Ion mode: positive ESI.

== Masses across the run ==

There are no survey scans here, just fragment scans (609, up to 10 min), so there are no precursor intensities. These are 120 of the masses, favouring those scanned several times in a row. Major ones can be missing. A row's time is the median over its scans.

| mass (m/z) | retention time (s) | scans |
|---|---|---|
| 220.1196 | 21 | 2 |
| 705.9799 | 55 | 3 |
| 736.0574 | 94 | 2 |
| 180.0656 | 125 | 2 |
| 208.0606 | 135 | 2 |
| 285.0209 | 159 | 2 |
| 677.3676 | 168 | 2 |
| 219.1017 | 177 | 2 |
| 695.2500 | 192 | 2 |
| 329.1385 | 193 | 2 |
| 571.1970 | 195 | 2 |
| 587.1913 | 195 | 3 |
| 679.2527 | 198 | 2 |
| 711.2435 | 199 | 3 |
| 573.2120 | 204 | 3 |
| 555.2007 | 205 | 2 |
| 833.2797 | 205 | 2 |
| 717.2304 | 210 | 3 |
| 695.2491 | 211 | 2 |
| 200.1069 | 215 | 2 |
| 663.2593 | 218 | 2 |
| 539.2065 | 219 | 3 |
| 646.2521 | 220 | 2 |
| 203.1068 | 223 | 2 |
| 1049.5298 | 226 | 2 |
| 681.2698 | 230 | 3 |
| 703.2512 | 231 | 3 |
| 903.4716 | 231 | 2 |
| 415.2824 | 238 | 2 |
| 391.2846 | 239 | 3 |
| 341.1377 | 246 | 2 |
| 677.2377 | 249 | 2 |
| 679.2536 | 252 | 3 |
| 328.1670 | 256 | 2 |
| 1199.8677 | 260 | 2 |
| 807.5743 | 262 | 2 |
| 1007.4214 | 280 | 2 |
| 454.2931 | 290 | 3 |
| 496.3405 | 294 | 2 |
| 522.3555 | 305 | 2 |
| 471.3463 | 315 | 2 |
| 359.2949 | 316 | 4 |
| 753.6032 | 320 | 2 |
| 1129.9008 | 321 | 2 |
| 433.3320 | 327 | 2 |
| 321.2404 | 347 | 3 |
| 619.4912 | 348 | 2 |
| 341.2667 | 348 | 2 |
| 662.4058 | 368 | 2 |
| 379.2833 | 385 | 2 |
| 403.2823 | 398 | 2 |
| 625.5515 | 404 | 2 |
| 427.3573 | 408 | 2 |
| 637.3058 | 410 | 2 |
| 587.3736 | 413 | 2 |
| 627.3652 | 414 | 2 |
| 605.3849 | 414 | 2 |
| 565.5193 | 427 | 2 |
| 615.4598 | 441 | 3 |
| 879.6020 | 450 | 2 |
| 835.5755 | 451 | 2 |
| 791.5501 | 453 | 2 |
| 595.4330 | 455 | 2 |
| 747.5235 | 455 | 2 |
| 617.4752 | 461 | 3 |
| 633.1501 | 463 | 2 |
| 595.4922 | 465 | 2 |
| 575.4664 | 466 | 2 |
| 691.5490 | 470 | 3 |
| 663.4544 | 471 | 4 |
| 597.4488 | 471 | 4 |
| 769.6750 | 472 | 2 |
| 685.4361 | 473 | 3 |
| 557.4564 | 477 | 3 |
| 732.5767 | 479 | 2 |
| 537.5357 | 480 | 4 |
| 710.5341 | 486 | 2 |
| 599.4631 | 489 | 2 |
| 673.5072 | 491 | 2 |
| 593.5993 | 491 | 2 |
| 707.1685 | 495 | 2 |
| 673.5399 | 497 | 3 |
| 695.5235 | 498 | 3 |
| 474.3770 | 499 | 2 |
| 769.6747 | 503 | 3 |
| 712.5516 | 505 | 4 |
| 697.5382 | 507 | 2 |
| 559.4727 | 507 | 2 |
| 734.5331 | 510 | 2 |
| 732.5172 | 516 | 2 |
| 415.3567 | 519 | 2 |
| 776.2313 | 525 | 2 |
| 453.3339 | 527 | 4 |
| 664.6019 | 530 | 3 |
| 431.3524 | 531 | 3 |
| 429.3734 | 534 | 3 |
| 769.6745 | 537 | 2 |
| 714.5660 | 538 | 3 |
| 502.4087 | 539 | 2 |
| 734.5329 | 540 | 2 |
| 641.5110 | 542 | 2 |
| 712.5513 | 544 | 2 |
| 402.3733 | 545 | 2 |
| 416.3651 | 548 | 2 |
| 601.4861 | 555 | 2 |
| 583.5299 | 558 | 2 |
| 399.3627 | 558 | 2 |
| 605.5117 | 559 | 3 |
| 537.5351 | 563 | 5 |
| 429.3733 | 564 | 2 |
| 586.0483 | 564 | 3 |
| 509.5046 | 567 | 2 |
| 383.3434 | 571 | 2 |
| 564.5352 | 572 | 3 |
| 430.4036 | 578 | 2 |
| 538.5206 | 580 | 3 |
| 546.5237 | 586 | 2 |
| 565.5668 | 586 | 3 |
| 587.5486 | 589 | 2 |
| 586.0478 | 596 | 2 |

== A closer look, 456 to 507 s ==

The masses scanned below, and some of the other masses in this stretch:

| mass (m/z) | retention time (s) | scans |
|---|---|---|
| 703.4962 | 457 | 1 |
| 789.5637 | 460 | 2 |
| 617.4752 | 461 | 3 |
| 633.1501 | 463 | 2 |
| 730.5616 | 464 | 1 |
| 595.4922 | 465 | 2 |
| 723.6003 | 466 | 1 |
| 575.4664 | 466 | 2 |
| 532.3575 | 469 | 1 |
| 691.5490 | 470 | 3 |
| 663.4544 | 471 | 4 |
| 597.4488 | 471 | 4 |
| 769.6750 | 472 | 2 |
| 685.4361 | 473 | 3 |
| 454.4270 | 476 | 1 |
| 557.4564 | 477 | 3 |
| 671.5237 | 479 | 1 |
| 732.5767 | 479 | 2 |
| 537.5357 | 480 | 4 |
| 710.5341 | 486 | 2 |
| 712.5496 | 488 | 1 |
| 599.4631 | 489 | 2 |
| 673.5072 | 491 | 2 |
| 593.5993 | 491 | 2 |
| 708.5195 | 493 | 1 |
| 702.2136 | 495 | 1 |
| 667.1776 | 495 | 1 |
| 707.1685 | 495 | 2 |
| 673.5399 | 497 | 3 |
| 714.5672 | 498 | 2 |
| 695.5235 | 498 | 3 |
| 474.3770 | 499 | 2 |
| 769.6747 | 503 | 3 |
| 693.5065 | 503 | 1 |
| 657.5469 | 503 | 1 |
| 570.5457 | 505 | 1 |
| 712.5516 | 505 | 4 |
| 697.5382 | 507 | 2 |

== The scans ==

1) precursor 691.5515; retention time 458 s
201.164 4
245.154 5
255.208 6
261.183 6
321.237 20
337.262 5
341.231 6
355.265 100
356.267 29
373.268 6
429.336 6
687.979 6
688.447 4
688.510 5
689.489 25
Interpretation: Ion formula probably C42H75O7+. A better scan would help confirm this.

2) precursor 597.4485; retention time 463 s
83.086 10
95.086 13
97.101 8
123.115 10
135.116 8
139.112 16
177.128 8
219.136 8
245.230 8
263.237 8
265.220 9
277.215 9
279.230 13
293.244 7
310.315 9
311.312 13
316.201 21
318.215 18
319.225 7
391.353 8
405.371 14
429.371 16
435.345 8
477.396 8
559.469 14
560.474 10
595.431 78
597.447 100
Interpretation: Ion formula probably C36H62NaO5+. This ion alone may not settle the call.

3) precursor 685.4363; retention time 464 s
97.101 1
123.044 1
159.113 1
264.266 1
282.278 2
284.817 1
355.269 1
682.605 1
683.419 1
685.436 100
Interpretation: The ion is C42H63NaO4P+. This ion alone may not settle the call.

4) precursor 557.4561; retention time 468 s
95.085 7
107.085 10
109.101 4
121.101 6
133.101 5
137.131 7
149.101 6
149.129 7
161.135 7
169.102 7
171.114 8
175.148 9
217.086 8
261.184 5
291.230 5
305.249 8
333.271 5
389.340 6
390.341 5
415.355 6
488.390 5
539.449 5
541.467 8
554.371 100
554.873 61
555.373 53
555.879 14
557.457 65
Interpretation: The ion is C36H61O4+. A better scan would help confirm this. Some main peaks are unassigned, so the spectrum may be mixed.

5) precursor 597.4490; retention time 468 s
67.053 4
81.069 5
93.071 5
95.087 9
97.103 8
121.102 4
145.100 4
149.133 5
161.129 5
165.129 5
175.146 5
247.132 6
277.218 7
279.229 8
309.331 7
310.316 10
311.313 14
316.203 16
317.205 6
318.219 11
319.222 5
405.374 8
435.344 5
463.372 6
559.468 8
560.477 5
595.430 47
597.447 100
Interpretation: Ion formula probably C33H61N2O7+. A better scan would help confirm this.

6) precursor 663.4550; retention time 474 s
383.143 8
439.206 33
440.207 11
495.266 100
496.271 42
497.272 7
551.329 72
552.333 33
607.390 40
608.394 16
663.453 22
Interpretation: Neutral formula C42H63O4P ([M+H]+); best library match Tris(2,4-di-tert-butylphenyl)phosphate, SMILES c1cc(OP(=O)(Oc2ccc(C(C)(C)C)cc2C(C)(C)C)Oc2ccc(C(C)(C)C)cc2C(C)(C)C)c(C(C)(C)C)cc1C(C)(C)C. (Organic acids and derivatives / Organic phosphoric acids and derivatives).
Peaks:
- 495.266 C30H40O4P+
- 551.329 C34H48O4P+
- 607.390 C38H56O4P+
- 663.453 C42H64O4P+ (precursor)

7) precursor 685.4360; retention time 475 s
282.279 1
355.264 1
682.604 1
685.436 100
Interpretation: Appears at about the same time as scan 6, and together they fit one molecule, C42H63O4P, as [M+H]+ there and [M+Na]+ here. That would make the ion C42H63NaO4P+.

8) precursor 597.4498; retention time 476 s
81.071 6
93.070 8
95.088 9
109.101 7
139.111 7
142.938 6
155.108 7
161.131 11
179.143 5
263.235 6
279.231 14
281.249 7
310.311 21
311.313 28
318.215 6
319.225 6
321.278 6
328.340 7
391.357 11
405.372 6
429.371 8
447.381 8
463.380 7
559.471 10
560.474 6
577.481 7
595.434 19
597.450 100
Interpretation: Ion formula probably C33H61N2O7+. A better scan would help confirm this.

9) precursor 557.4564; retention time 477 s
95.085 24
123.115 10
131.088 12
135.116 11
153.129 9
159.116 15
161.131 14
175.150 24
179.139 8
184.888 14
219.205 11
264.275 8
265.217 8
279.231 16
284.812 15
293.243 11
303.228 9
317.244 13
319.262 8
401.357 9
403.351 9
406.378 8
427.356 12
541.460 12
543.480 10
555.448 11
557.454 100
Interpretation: The ion is C36H61O4+.

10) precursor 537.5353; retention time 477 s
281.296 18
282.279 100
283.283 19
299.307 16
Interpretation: Tentatively N-[2-(hexadecanoylamino)ethyl]hexadecanamide, CCCCCCCCCCCCCCCC(=O)NCCNC(=O)CCCCCCCCCCCCCCC or a related isomer (C34H68N2O2, [M+H]+). (p = 0.68). Class: Fatty Acyls.
Peaks:
- 281.296 C18H37N2+
- 282.279 C18H36NO+
- 299.307 C18H39N2O+

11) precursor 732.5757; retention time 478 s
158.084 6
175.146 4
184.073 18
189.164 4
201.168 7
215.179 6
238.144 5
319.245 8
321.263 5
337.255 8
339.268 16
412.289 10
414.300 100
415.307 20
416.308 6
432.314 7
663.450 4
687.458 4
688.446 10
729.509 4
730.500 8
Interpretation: Ion C44H78NO7+, likely [M+H]+ of C44H77NO7; structure open. A better scan would help confirm this. (p = 0.80).
Chance of each structure for C44H77NO7 [M+H]+:
- CCCCCCC(O)CCCCCCCCCCC(=O)OC1CCC2(C)C(CCC3C2CC(O)C2(C)C(C(C)CCC(=O)NCC(=O)O)CCC32)C1 (in silico) 0.12
- other 0.88
Peaks:
- 189.164 C14H21+
- 215.179 C16H23+
- 238.144 C13H20NO3+
- 321.263 C17H37O5+
- 339.268 C24H35O+
- 414.300 C26H40NO3+
- 415.307 C23H43O6+

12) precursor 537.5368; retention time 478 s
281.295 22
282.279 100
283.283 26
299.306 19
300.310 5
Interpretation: Tentatively N-[2-(hexadecanoylamino)ethyl]hexadecanamide, CCCCCCCCCCCCCCCC(=O)NCCNC(=O)CCCCCCCCCCCCCCC or a related isomer (C34H68N2O2, [M+H]+). (p = 0.68). Class: Fatty Acyls.
Peaks:
- 281.295 C18H37N2+
- 282.279 C18H36NO+
- 299.306 C18H39N2O+

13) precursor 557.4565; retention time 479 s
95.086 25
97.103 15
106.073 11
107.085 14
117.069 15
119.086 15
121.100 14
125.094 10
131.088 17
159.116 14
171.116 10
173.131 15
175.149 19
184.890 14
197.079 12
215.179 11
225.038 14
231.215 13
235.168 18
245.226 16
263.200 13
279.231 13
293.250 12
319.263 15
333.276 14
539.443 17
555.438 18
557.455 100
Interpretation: The ion is C36H61O4+.

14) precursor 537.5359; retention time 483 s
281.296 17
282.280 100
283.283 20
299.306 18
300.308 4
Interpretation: Tentatively N-[2-(hexadecanoylamino)ethyl]hexadecanamide, CCCCCCCCCCCCCCCC(=O)NCCNC(=O)CCCCCCCCCCCCCCC or a related isomer (C34H68N2O2, [M+H]+). (p = 0.68). Class: Fatty Acyls.
Peaks:
- 281.296 C18H37N2+
- 282.280 C18H36NO+
- 299.306 C18H39N2O+

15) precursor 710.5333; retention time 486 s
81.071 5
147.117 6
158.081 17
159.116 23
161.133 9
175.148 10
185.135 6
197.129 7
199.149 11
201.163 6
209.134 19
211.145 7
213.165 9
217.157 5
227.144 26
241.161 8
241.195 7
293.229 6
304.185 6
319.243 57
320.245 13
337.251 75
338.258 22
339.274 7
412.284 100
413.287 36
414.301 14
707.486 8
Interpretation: By mass alone: 161.133 C12H17+, 147.117 C11H15+.

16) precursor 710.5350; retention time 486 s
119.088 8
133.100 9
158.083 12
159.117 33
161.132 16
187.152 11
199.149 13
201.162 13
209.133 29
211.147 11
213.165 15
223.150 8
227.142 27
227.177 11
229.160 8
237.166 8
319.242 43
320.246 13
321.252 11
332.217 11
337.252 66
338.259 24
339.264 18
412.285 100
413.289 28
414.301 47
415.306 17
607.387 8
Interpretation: Ion C44H72NO6+, likely [M+H]+ of C44H71NO6; structure open. (p = 0.83). Class: Steroids and steroid derivatives. A better scan would help confirm this.
Chance of each structure for C44H71NO6 [M+H]+:
- CCCCCC=CCC=CCCCCCCCC(=O)OC1CCC2(C)C(CCC3C2CC(=O)C2(C)C(C(C)CCC(=O)NCC(=O)O)CCC32)C1 (in silico) 0.17
- other 0.83
Peaks:
- 159.117 C12H15+
- 161.132 C12H17+
- 199.149 C15H19+
- 209.133 C16H17+
- 227.142 C16H19O+
- 319.242 C24H31+
- 337.252 C24H33O+
- 412.285 C26H38NO3+
- 414.301 C26H40NO3+

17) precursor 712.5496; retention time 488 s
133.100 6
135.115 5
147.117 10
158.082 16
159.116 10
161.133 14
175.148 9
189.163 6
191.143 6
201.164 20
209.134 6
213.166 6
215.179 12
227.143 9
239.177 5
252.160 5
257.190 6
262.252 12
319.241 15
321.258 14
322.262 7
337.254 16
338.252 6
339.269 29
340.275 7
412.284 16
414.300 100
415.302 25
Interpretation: Tentatively CCCCCC=CCC=CCCCCCCCC(=O)OC1CCC2(C)C(CCC3C2CC(O)C2(C)C(C(C)CCC(=O)NCC(=O)O)CCC32)C1 or a related isomer (C44H73NO6, [M+H]+). (p = 0.54). Class: Steroids and steroid derivatives.
Peaks:
- 133.100 C10H13+
- 147.117 C11H15+
- 158.082 C7H12NO3+
- 161.133 C12H17+
- 175.148 C13H19+
- 189.163 C14H21+
- 191.143 C13H19O+
- 201.164 C15H21+
- 215.179 C16H23+
- 227.143 C16H19O+
- 252.160 C14H22NO3+
- 257.190 C18H25O+
- 321.258 C24H33+
- 337.254 C24H33O+
- 339.269 C24H35O+
- 412.284 C26H38NO3+
- 414.300 C26H40NO3+

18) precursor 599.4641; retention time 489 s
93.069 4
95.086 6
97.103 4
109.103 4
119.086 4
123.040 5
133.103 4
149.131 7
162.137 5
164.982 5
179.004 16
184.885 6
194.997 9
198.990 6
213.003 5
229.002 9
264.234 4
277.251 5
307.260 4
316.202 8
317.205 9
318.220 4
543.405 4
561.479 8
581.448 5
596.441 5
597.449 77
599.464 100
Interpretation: Ion formula probably C36H64NaO5+. This ion alone may not settle the call.

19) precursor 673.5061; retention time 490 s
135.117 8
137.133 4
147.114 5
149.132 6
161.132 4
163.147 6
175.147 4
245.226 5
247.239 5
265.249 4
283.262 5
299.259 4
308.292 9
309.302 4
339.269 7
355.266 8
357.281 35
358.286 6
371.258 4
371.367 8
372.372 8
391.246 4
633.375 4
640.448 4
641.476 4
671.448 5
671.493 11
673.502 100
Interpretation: By mass alone: 161.132 C12H17+, 149.132 C11H17+, 137.133 C10H17+, 135.117 C10H15+.

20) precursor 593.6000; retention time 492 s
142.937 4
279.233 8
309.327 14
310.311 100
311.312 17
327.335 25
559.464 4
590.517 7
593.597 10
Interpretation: Tentatively CCCCCCCCCCCCCCCCCC(=O)NCCNC(=O)CCCCCCCCCCCCCCCCC or a related isomer (C38H76N2O2, [M+H]+). A better scan would help confirm this. (p = 0.69).
Peaks:
- 279.233 C18H31O2+
- 309.327 C20H41N2+
- 310.311 C20H40NO+
- 593.597 C38H77N2O2+ (precursor)

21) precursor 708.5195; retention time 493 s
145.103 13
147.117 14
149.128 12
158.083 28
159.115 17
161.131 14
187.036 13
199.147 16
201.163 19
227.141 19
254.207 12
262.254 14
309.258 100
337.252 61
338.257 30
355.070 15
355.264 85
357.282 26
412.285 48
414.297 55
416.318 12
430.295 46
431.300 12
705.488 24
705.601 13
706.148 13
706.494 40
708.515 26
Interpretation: By mass alone: 149.128 C6H17N2O2+, 147.117 C11H15+.

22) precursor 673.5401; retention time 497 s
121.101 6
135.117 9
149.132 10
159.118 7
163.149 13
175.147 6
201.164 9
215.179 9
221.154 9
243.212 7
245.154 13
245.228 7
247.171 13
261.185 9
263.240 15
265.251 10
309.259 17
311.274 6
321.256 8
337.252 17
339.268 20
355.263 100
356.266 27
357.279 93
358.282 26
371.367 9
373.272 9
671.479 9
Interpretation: Ion formula probably C42H73O6+. (p = 0.55).
Chance of each structure for C42H72O6 [M+H]+:
- CCCCCCC(O)CC=CCCCCCCCC(=O)OC1CCC2(C)C(CCC3C2CC(O)C2(C)C(C(C)CCC(=O)O)CCC32)C1 (in silico) 0.07
- CCCCCCC(O)CC=CCCCCCCCC(=O)OC1CCC2(C)C(C1)CC(O)C1C2CCC2(C)C(C(C)CCC(=O)O)CCC12 (in silico) 0.04
- other 0.89
Peaks:
- 121.101 C9H13+
- 135.117 C10H15+
- 149.132 C11H17+
- 159.118 C12H15+
- 163.149 C12H19+
- 175.147 C13H19+
- 201.164 C15H21+
- 215.179 C16H23+
- 221.154 C14H21O2+
- 243.212 C18H27+
- 245.154 C16H21O2+
- 261.185 C17H25O2+
- 309.259 C23H33+
- 311.274 C23H35+
- 337.252 C24H33O+
- 339.268 C24H35O+
- 355.263 C24H35O2+
- 357.279 C24H37O2+
- 371.367 C27H47+

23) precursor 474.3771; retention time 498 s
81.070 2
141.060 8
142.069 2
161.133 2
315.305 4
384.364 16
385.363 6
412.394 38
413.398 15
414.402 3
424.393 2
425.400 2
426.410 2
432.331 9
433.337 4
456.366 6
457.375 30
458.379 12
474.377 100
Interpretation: Tentative formulas, best first: C30H52NOS+, score 0.43. Precursor loses H2O to 456.366, C3H6 to 432.331.

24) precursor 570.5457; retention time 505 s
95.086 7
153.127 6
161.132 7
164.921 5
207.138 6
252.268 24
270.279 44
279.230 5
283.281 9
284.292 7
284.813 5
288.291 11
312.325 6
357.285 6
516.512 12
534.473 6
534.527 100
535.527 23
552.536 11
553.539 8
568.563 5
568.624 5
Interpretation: The ion is C35H72NO4+. (p = 0.97).
Peaks:
- 95.086 C7H11+
- 153.127 C10H17O+
- 161.132 C12H17+
- 207.138 C13H19O2+
- 252.268 C17H34N+
- 270.279 C17H36NO+
- 288.291 C17H38NO2+
- 312.325 C20H42NO+
- 534.527 C35H68NO2+
- 552.536 C35H70NO3+

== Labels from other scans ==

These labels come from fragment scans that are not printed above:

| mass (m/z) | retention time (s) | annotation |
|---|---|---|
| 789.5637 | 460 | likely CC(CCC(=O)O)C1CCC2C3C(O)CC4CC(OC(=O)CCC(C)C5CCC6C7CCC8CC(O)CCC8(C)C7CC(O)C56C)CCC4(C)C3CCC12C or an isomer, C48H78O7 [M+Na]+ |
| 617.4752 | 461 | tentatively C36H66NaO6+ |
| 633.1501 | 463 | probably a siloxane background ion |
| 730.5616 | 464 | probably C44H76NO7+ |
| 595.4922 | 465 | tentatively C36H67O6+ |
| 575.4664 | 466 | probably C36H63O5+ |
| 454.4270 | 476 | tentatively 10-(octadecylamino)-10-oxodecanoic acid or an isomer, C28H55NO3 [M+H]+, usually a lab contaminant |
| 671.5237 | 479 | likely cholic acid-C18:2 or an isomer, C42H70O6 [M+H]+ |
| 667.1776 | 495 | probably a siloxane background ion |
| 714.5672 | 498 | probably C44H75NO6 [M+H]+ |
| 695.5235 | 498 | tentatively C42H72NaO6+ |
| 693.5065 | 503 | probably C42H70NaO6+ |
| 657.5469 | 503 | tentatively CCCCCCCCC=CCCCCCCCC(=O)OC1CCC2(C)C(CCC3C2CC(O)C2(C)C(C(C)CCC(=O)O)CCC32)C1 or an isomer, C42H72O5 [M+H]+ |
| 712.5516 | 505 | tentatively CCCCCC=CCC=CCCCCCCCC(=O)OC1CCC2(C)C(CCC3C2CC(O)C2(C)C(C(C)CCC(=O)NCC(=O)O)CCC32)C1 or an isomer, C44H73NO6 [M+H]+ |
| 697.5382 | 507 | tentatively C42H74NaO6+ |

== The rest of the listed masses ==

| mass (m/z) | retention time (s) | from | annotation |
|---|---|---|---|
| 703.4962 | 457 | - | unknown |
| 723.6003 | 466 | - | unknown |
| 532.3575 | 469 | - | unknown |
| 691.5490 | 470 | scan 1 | tentatively C42H75O7+ |
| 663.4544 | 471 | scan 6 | putatively Tris(2,4-di-tert-butylphenyl)phosphate, C42H63O4P [M+H]+, usually a lab contaminant |
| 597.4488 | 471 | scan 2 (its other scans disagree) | tentatively C36H62NaO5+ |
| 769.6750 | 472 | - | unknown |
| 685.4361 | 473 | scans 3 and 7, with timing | probably [M+Na]+ of the molecule that gives 663.4544 (putatively Tris(2,4-di-tert-butylphenyl)phosphate), usually a lab contaminant |
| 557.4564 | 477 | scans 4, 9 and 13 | probably C36H61O4+ (the spectrum may be mixed) |
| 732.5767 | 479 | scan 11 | probably C44H77NO7 [M+H]+ |
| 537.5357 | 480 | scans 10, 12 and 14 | tentatively N-[2-(hexadecanoylamino)ethyl]hexadecanamide or an isomer, C34H68N2O2 [M+H]+, usually a lab contaminant |
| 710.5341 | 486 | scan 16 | probably C44H71NO6 [M+H]+ |
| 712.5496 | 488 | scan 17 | tentatively CCCCCC=CCC=CCCCCCCCC(=O)OC1CCC2(C)C(CCC3C2CC(O)C2(C)C(C(C)CCC(=O)NCC(=O)O)CCC32)C1 or an isomer, C44H73NO6 [M+H]+ |
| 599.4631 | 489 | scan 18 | tentatively C36H64NaO5+ |
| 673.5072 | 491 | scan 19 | unknown |
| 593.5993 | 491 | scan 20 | tentatively CCCCCCCCCCCCCCCCCC(=O)NCCNC(=O)CCCCCCCCCCCCCCCCC or an isomer, C38H76N2O2 [M+H]+, usually a lab contaminant |
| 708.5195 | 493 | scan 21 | unknown |
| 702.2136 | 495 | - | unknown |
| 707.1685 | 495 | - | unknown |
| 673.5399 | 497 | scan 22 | tentatively C42H73O6+ |
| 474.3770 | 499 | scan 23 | unknown |
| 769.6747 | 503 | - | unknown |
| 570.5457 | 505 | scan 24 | C35H72NO4+ |

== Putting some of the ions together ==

- At 471 s, 2 masses probably come from one molecule, putatively Tris(2,4-di-tert-butylphenyl)phosphate (C42H63O4P), usually a lab contaminant: 663.4544 [M+H]+ and 685.4361 [M+Na]+.